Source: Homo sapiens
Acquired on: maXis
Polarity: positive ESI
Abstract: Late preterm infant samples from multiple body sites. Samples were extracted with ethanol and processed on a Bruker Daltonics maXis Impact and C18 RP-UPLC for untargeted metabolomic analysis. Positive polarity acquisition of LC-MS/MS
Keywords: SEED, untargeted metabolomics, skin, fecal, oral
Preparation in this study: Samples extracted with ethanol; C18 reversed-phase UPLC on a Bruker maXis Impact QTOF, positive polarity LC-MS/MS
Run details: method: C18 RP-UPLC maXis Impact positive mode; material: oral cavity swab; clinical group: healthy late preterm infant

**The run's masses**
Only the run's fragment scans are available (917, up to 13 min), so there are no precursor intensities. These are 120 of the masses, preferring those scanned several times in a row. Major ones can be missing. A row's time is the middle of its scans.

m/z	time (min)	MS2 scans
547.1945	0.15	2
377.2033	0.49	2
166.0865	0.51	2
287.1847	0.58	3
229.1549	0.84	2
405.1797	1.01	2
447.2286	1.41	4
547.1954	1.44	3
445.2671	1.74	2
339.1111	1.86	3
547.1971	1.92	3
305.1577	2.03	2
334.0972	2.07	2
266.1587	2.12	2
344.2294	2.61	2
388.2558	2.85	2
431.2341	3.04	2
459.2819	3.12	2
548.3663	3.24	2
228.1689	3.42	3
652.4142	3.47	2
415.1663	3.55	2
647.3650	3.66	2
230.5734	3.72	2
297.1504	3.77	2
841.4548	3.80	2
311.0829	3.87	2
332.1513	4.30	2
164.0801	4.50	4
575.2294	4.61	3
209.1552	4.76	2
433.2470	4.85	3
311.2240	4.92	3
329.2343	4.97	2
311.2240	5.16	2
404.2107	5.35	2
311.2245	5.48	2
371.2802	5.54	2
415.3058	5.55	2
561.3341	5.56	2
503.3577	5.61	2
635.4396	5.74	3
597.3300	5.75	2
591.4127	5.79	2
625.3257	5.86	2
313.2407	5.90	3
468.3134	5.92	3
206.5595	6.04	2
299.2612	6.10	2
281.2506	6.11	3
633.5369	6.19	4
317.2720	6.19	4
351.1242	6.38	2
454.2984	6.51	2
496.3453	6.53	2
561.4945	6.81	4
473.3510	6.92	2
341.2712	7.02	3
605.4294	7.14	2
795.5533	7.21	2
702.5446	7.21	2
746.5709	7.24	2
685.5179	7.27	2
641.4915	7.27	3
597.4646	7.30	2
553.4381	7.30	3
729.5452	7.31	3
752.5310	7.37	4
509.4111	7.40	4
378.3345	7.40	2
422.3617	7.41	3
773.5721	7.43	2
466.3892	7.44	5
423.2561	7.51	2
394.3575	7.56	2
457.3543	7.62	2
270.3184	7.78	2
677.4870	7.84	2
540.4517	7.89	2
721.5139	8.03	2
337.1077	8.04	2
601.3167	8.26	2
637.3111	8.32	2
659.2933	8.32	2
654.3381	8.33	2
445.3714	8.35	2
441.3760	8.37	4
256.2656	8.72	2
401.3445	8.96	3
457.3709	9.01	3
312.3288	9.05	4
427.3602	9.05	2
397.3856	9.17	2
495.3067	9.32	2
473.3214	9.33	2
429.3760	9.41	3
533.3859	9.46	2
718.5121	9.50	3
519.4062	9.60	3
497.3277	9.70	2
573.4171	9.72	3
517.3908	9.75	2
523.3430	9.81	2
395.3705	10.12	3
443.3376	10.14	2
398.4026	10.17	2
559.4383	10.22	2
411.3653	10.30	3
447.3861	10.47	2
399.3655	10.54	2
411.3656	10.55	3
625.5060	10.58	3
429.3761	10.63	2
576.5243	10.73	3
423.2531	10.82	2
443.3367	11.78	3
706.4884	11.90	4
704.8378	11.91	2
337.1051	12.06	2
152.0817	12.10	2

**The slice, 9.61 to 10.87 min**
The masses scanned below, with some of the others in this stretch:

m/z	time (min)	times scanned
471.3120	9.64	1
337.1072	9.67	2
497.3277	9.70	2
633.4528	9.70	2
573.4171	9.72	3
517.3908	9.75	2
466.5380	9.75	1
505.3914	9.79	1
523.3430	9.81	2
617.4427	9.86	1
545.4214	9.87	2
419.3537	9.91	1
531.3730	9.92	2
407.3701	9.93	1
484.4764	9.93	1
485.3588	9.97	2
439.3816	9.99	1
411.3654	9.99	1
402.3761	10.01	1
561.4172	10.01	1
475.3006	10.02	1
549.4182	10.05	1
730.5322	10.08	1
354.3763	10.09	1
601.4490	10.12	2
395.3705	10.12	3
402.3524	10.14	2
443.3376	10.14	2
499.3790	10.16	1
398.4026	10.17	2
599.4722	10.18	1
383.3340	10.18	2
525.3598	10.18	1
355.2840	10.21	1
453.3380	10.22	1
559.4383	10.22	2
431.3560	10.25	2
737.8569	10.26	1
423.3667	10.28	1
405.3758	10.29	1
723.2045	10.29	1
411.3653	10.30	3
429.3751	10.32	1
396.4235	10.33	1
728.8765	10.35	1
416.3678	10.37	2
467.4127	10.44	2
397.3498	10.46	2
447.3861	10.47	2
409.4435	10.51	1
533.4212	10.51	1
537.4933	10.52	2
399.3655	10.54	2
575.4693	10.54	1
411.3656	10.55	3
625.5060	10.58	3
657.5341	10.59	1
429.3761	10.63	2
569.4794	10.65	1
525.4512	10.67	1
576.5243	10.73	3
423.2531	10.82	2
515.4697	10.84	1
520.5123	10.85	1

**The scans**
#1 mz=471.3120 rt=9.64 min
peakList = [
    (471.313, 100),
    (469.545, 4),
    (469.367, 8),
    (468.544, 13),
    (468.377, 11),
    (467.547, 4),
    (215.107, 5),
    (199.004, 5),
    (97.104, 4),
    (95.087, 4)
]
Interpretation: Ion formula probably C27H44NaO5+. Another ion of the same compound would help confirm this.

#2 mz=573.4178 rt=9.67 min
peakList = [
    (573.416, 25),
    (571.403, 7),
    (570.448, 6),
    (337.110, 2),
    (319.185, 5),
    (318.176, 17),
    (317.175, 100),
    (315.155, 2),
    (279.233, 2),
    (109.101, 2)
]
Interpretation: Ion C33H58NaO6+, likely [M+Na]+ of C33H58O6; structure open. Estimated probability 0.78.
Peaks: 317.175 C17H26NaO4+ | 573.416 C33H58NaO6+ (precursor)

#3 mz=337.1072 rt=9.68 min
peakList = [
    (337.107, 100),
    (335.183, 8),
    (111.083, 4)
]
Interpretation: Ion formula probably C18H18NaO5+. This scan alone may not settle the call.

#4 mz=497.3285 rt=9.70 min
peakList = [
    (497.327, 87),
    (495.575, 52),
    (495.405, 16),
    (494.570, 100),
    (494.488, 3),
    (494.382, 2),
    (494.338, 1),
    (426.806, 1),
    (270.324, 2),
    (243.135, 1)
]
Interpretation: Composition C29H46NaO5+; not identified further. Another ion of the same compound would help confirm this. Some main peaks are unassigned, so the spectrum may be mixed.

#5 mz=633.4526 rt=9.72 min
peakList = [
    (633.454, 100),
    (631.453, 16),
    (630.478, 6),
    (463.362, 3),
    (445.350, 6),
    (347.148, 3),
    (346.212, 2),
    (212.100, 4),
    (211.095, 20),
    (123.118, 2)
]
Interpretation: Ion C39H62NaO5+, likely [M+Na]+ of C39H62O5; structure open. Another ion of the same compound would help confirm this. Estimated probability 0.77.
Peaks: 123.118 C9H15+ | 633.454 C39H62NaO5+ (precursor)

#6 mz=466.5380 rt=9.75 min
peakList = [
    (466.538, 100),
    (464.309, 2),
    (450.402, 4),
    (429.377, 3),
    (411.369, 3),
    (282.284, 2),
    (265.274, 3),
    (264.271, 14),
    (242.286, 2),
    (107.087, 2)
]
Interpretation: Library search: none. Formula: undetermined. By mass alone: 107.087 C8H11+.

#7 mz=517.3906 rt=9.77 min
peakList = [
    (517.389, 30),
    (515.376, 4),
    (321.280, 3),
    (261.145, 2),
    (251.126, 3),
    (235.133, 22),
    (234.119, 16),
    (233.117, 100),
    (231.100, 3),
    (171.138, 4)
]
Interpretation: Ion C30H54NaO5+, likely [M+Na]+ of C30H54O5; structure open. This scan alone may not settle the call. Estimated probability 0.82.
Peaks: 171.138 C10H19O2+ | 517.389 C30H54NaO5+ (precursor)

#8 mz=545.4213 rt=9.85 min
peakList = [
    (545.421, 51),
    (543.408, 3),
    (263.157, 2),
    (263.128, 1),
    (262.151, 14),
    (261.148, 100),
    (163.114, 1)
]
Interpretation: Ion C32H58NaO5+, likely [M+Na]+ of C32H58O5; structure open. Estimated probability 0.88.
Chance of each structure for C32H58O5 [M+Na]+: 0.04 CCCCCCCCCCCCCCCCCC(=O)OC1CCC(C)C23OC(C)C(CC(O)C12C)C3O (in silico) | 0.03 CCCCCCCCCCCCCCCCCC(=O)OC1CCC(O)C2CC(=O)OC(C)CCCCC12 (in silico) | 0.03 CCCCCCCCCCCCCCCCCOC1OC2OC3(C)CCC4C(C)CCC(C1C)C24OO3 (in silico) | 0.90 something else

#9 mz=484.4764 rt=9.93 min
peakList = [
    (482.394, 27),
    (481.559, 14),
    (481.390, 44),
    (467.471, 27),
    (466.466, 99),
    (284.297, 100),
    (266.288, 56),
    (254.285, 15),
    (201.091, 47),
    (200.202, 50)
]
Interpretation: Tentative: Cer 30:0;O2 (C30H61NO3, [M+H]+). Compound class: ceramide.
Peaks: 200.202 C12H26NO+ | 254.285 C17H36N+ | 266.288 C18H36N+ | 284.297 C18H38NO+ | 466.466 C30H60NO2+ (loss of H2O)

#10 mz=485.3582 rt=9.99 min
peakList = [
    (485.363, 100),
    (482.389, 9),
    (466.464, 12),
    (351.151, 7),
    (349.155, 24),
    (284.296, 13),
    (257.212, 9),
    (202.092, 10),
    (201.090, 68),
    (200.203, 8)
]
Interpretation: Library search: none. Formula: undetermined.

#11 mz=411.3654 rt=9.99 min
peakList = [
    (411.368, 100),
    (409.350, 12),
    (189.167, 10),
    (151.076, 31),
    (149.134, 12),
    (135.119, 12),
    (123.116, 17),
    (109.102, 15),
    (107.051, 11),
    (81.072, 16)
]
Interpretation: Ion formula probably C29H47O+. This scan alone may not settle the call. Estimated probability 0.87.
Peaks: 81.072 C6H9+ | 107.051 C7H7O+ | 109.102 C8H13+ | 123.116 C9H15+ | 135.119 C10H15+ | 149.134 C11H17+ | 411.368 C29H47O+ (precursor)

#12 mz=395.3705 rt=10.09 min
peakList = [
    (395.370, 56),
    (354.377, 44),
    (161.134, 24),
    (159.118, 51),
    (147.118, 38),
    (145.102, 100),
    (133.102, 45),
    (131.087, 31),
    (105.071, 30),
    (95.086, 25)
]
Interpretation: Ion formula probably C29H47+. Estimated probability 0.88. Class: Steroids and steroid derivatives.
Peaks: 95.086 C7H11+ | 105.071 C8H9+ | 131.087 C10H11+ | 133.102 C10H13+ | 145.102 C11H13+ | 147.118 C11H15+ | 159.118 C12H15+ | 161.134 C12H17+ | 395.370 C29H47+ (precursor)
Chance of each structure: 0.19 Ikshusterol, CCC(CCC(C)C1CCC2C3C(O)C=C4CC(O)CCC4(C)C3CCC12C)C(C)C as [M+H-2H2O]+ | 0.04 Stigmast-4-ene-3,6-diol, CCC(CCC(C)C1CCC2C3CC(O)C4=CC(O)CCC4(C)C3CCC12C)C(C)C as [M+H-2H2O]+ | 0.04 CCC(CCC(C)C1CCC2C3C=CC4=CC=CCC4(C)C3CCC12C)C(C)C as [M+H]+ | 0.73 something else

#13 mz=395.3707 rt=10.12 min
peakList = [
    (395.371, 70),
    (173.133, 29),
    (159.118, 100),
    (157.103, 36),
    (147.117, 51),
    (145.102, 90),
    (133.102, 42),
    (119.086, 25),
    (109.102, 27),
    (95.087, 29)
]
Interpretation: Ion C29H47+, likely [M+H-2H2O]+ of C29H50O2; structure open. Estimated probability 0.89.
Peaks: 95.087 C7H11+ | 109.102 C8H13+ | 119.086 C9H11+ | 133.102 C10H13+ | 145.102 C11H13+ | 147.117 C11H15+ | 157.103 C12H13+ | 159.118 C12H15+ | 173.133 C13H17+ | 395.371 C29H47+ (precursor)

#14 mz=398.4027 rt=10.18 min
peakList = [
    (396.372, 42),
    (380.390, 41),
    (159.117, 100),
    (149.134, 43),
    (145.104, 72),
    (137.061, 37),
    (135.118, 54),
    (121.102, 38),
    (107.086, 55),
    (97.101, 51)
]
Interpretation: Composition C25H52NO2+; not identified further. This scan alone may not settle the call.

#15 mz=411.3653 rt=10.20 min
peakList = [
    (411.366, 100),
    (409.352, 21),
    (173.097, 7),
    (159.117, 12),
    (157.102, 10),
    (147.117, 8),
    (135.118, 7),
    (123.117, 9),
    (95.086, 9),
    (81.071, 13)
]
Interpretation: Ion formula probably C29H47O+. Estimated probability 0.76. Class: Steroids and steroid derivatives. Possibly formed in the source.
Peaks: 81.071 C6H9+ | 95.086 C7H11+ | 123.117 C9H15+ | 135.118 C10H15+ | 147.117 C11H15+ | 157.102 C12H13+ | 159.117 C12H15+ | 173.097 C12H13O+ | 411.366 C29H47O+ (precursor)

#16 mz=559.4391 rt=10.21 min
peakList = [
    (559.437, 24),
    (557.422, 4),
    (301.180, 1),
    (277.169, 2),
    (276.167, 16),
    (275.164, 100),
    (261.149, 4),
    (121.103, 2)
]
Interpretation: Ion formula probably C33H60NaO5+. Estimated probability 0.77.

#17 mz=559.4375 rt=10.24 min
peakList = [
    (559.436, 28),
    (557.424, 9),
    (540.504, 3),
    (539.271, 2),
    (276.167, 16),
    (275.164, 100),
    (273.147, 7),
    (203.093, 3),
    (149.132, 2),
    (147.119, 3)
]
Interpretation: Ion formula probably C33H60NaO5+. Estimated probability 0.77.

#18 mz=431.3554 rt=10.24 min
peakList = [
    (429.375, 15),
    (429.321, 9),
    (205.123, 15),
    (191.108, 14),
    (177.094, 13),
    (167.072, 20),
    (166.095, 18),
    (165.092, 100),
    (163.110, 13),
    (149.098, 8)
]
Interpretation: Ion formula probably C28H47O3+. This scan alone may not settle the call. Estimated probability 0.69.
Peaks: 149.098 C10H13O+ | 165.092 C10H13O2+ | 167.072 C9H11O3+ | 177.094 C11H13O2+ | 191.108 C12H15O2+ | 205.123 C13H17O2+
Chance of each structure for C28H46O3 [M+H]+: 0.07 CC1=C(C)C2=C(CCC(C)(CCCC(C)CCCC(C)CCCC(C)C)O2)C(=O)C1=O | 0.04 CC(=CCC1=C(O)C(C)=C(C)C(=O)C1=O)CCCC(C)CCCC(C)CCCC(C)C | 0.03 Cc1c(O)cc2c(c1C)OC(C)(CCCC(C)CCCC(C)CCCC(C)C)CC2=O | 0.86 something else

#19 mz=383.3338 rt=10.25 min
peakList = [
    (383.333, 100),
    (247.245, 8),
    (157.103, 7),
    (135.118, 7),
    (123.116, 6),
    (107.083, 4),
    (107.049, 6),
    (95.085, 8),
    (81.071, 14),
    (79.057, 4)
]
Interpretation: Ion C27H43O+, likely [M+H]+ of C27H42O; structure open. Estimated probability 0.81.
Peaks: 81.071 C6H9+ | 95.085 C7H11+ | 107.049 C7H7O+ | 123.116 C9H15+ | 135.118 C10H15+ | 157.103 C12H13+ | 247.245 C18H31+ | 383.333 C27H43O+ (precursor)
Chance of each structure for C27H42O [M+H]+: 0.28 3,5-cholestadien-7-one, CC(C)CCCC(C)C1CCC2C3C(=O)C=C4C=CCCC4(C)C3CCC12C | 0.16 CC(C)CCCC(C)C1CCC2C3=CC=C4CC(=O)CCC4(C)C3CCC21C | 0.56 something else

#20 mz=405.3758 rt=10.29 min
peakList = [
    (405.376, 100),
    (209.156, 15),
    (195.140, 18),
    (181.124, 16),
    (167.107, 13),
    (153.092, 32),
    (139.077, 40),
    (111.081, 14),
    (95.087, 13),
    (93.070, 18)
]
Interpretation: Ion formula probably C27H49O2+. This scan alone may not settle the call. Estimated probability 0.69.
Peaks: 93.070 C7H9+ | 95.087 C7H11+ | 111.081 C7H11O+ | 139.077 C8H11O2+ | 153.092 C9H13O2+ | 167.107 C10H15O2+ | 181.124 C11H17O2+ | 195.140 C12H19O2+ | 209.156 C13H21O2+ | 405.376 C27H49O2+ (precursor)

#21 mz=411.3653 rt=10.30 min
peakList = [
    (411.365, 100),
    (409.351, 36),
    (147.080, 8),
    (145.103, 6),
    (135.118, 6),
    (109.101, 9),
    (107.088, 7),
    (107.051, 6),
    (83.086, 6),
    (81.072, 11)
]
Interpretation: Ion formula probably C29H47O+. Estimated probability 0.52.
Peaks: 81.072 C6H9+ | 83.086 C6H11+ | 107.051 C7H7O+ | 107.088 C8H11+ | 109.101 C8H13+ | 135.118 C10H15+ | 145.103 C11H13+ | 147.080 C10H11O+ | 411.365 C29H47O+ (precursor)
Chance of each structure for C29H46O [M+H]+: 0.06 Stigmasta-7,22E,25-trien-3beta-ol, C=C(C)C(C=CC(C)C1CCC2C3=CCC4CC(O)CCC4(C)C3CCC21C)CC | 0.05 C=C(C)C(C=CC(C)C1CCC2C3CC=C4CCCC(O)C4(C)C3CCC12C)CC | 0.04 22-Dehydroclerosterol, C=C(C)C(C=CC(C)C1CCC2C3CC=C4CC(O)CCC4(C)C3CCC12C)CC | 0.85 something else

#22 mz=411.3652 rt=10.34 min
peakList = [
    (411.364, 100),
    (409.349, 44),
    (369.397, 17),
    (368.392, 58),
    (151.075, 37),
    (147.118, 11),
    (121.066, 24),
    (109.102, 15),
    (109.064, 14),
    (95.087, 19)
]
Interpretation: Ion formula probably C29H47O+. This scan alone may not settle the call.

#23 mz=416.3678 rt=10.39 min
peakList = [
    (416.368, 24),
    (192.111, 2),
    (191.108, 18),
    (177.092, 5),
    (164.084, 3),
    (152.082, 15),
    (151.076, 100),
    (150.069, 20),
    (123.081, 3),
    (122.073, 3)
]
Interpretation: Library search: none. Ranked ion formulas (unconfirmed): C26H46N3O+, score 0.10.

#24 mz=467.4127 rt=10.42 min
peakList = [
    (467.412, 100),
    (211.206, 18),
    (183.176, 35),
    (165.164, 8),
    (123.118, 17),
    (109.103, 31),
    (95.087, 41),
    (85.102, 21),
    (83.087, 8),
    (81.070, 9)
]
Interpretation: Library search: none. Ranked ion formulas (unconfirmed): C29H55O4+, score 0.73. If right, neutral C29H54O4, [M+H]+. If C29H55O4+: peaks explained: 211.206 C14H27O+, 183.176 C12H23O+, 165.164 C12H21+, 123.118 C9H15+, 109.103 C8H13+, 95.087 C7H11+, 85.102 C6H13+, 83.087 C6H11+, 81.070 C6H9+.

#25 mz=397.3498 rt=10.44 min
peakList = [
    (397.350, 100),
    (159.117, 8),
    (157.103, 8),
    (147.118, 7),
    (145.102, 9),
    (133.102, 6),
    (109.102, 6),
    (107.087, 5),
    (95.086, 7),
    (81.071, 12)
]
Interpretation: Composition C28H45O+; not identified further. Estimated probability 1.00. Class: Steroids and steroid derivatives.
Peaks: 81.071 C6H9+ | 95.086 C7H11+ | 107.087 C8H11+ | 109.102 C8H13+ | 133.102 C10H13+ | 145.102 C11H13+ | 147.118 C11H15+ | 157.103 C12H13+ | 159.117 C12H15+ | 397.350 C28H45O+ (precursor)
Chance of each structure for C28H44O [M+H]+: 0.21 ergosta-5,7,24(28)-trien-3beta-ol, C=C(CCC(C)C1CCC2C3=CC=C4CC(O)CCC4(C)C3CCC21C)C(C)C | 0.79 something else

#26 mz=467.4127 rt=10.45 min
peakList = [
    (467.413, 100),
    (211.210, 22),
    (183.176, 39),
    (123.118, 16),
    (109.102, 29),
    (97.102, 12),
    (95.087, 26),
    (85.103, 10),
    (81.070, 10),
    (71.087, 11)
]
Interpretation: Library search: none. Ranked ion formulas (unconfirmed): C29H55O4+, score 0.68. If right, neutral C29H54O4, [M+H]+. If C29H55O4+: fragment formulas: 183.176 C12H23O+, 123.118 C9H15+, 109.102 C8H13+, 97.102 C7H13+, 95.087 C7H11+, 85.103 C6H13+, 81.070 C6H9+, 71.087 C5H11+.

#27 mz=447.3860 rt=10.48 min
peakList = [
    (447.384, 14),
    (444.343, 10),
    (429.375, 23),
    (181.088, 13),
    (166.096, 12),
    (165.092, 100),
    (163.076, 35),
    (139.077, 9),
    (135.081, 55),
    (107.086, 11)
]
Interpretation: Composition C29H51O3+; not identified further. Estimated probability 1.00. Class: Prenol lipids.
Peaks: 107.086 C8H11+ | 135.081 C9H11O+ | 139.077 C8H11O2+ | 163.076 C10H11O2+ | 165.092 C10H13O2+ | 181.088 C10H13O3+ | 429.375 C29H49O2+ (loss of H2O) | 447.384 C29H51O3+ (precursor)

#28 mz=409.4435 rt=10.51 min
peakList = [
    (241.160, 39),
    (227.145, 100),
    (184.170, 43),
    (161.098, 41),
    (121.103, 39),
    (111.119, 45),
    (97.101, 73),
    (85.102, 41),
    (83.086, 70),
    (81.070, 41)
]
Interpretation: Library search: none. Formula: undetermined. By mass alone: 121.103 C9H13+, 111.119 C8H15+, 97.101 C7H13+, 85.102 C6H13+, 83.086 C6H11+.

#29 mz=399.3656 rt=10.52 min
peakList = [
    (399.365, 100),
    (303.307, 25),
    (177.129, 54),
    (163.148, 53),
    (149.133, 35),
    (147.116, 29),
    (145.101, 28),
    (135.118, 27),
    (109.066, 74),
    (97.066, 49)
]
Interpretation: Ion C28H47O+, likely [M+H]+ of C28H46O; structure open. Estimated probability 0.92. Class: Steroids and steroid derivatives.
Peaks: 97.066 C6H9O+ | 109.066 C7H9O+ | 135.118 C10H15+ | 145.101 C11H13+ | 147.116 C11H15+ | 149.133 C11H17+ | 163.148 C12H19+ | 177.129 C12H17O+ | 303.307 C22H39+ (loss of C6H8O) | 399.365 C28H47O+ (precursor)
Chance of each structure for C28H46O [M+H]+: 0.07 5-campestenone, CC(C)C(C)CCC(C)C1CCC2C3CC=C4CC(=O)CCC4(C)C3CCC12C | 0.07 CC(C)CCCC(C)C1CCC2C3C(C)C=C4CC(=O)CCC4(C)C3CCC12C | 0.04 CCC(C)CCCC(C)C1CCC2C3CCC4=CC(=O)CCC4(C)C3CCC12C | 0.82 something else

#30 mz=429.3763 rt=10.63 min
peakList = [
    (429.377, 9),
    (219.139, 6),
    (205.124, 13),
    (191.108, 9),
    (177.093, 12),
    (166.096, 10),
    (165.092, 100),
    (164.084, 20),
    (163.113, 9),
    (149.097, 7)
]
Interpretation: Ion C29H49O2+, likely [M+H]+ of C29H48O2; structure open. Estimated probability 0.74. Class: Prenol lipids.
Peaks: 149.097 C10H13O+ | 163.113 C11H15O+ | 165.092 C10H13O2+ | 177.093 C11H13O2+ | 191.108 C12H15O2+ | 205.124 C13H17O2+ | 219.139 C14H19O2+ | 429.377 C29H49O2+ (precursor)

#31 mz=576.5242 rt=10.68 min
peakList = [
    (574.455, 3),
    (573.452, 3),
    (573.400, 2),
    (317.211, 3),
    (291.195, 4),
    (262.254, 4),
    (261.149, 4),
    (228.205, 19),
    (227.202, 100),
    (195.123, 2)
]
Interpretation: Ion C33H70NO6+, likely [M+NH4]+ of C33H66O6; structure open. Estimated probability 0.92. Class: Fatty Acyls.
Peaks: 227.202 C14H27O2+
Chance of each structure for C33H66O6 [M+NH4]+: 0.51 2-[2-[2-(2-tridecoxyethoxy)ethoxy]ethoxy]ethyl dodecanoate, CCCCCCCCCCCCCOCCOCCOCCOCCOC(=O)CCCCCCCCCCC | 0.49 something else

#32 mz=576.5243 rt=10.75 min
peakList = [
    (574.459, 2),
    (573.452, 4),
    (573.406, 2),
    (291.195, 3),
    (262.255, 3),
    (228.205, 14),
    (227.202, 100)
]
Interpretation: Ion C33H70NO6+, likely [M+NH4]+ of C33H66O6; structure open. Estimated probability 0.89. Class: Fatty Acyls. This scan alone may not settle the call.
Peaks: 227.202 C14H27O2+
Chance of each structure for C33H66O6 [M+NH4]+: 0.46 2-[2-[2-(2-tridecoxyethoxy)ethoxy]ethoxy]ethyl dodecanoate, CCCCCCCCCCCCCOCCOCCOCCOCCOC(=O)CCCCCCCCCCC | 0.54 something else

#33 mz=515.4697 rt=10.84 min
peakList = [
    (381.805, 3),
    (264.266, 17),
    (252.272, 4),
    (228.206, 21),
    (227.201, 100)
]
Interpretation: Ion formula probably C31H63O5+. Estimated probability 0.87.
Peaks: 227.201 C14H27O2+

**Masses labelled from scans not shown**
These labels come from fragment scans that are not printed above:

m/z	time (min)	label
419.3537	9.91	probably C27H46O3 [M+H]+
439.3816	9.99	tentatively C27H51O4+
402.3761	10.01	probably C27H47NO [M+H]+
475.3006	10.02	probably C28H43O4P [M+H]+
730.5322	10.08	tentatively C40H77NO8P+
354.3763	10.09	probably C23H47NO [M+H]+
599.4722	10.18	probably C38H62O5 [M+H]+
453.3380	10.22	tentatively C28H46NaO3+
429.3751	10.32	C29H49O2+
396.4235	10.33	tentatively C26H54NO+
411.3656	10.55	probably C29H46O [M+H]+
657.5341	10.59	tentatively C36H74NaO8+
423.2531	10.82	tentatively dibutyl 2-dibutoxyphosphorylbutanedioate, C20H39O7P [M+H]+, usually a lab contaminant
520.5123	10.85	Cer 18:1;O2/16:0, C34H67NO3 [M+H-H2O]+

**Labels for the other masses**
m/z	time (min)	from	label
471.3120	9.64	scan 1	tentatively C27H44NaO5+
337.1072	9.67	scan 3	tentatively C18H18NaO5+
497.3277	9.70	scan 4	probably C29H46NaO5+ (the spectrum may be mixed)
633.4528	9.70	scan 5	probably C39H62O5 [M+Na]+
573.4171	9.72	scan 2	probably C33H58O6 [M+Na]+
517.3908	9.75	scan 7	probably C30H54O5 [M+Na]+
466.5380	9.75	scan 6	unknown
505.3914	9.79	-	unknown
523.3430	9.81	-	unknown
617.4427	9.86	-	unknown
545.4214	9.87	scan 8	probably C32H58O5 [M+Na]+
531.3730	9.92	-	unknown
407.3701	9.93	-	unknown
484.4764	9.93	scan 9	tentatively Cer 30:0;O2 or an isomer, C30H61NO3 [M+H]+
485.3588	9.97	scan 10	unknown
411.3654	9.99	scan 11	tentatively C29H47O+
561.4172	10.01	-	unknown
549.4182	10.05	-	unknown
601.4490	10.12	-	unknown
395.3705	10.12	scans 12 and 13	probably C29H50O2 [M+H-2H2O]+
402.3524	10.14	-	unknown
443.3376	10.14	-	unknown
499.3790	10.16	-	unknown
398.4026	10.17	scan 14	probably C25H52NO2+
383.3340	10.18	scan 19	probably C27H42O [M+H]+
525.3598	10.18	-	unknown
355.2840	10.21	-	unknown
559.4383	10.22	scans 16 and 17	tentatively C33H60NaO5+
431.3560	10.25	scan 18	tentatively C28H47O3+
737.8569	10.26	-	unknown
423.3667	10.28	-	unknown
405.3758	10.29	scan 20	tentatively C27H49O2+
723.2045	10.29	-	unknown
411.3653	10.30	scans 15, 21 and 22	tentatively C29H47O+
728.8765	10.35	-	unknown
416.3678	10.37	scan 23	unknown
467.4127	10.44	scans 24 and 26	unknown
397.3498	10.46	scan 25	C28H45O+
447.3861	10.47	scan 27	C29H51O3+
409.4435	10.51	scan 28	unknown
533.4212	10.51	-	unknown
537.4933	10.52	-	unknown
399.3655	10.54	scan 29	probably C28H46O [M+H]+
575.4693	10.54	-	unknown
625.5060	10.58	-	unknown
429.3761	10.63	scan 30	probably C29H48O2 [M+H]+
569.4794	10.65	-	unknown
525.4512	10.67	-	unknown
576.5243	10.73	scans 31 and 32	probably C33H66O6 [M+NH4]+
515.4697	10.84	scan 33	tentatively C31H63O5+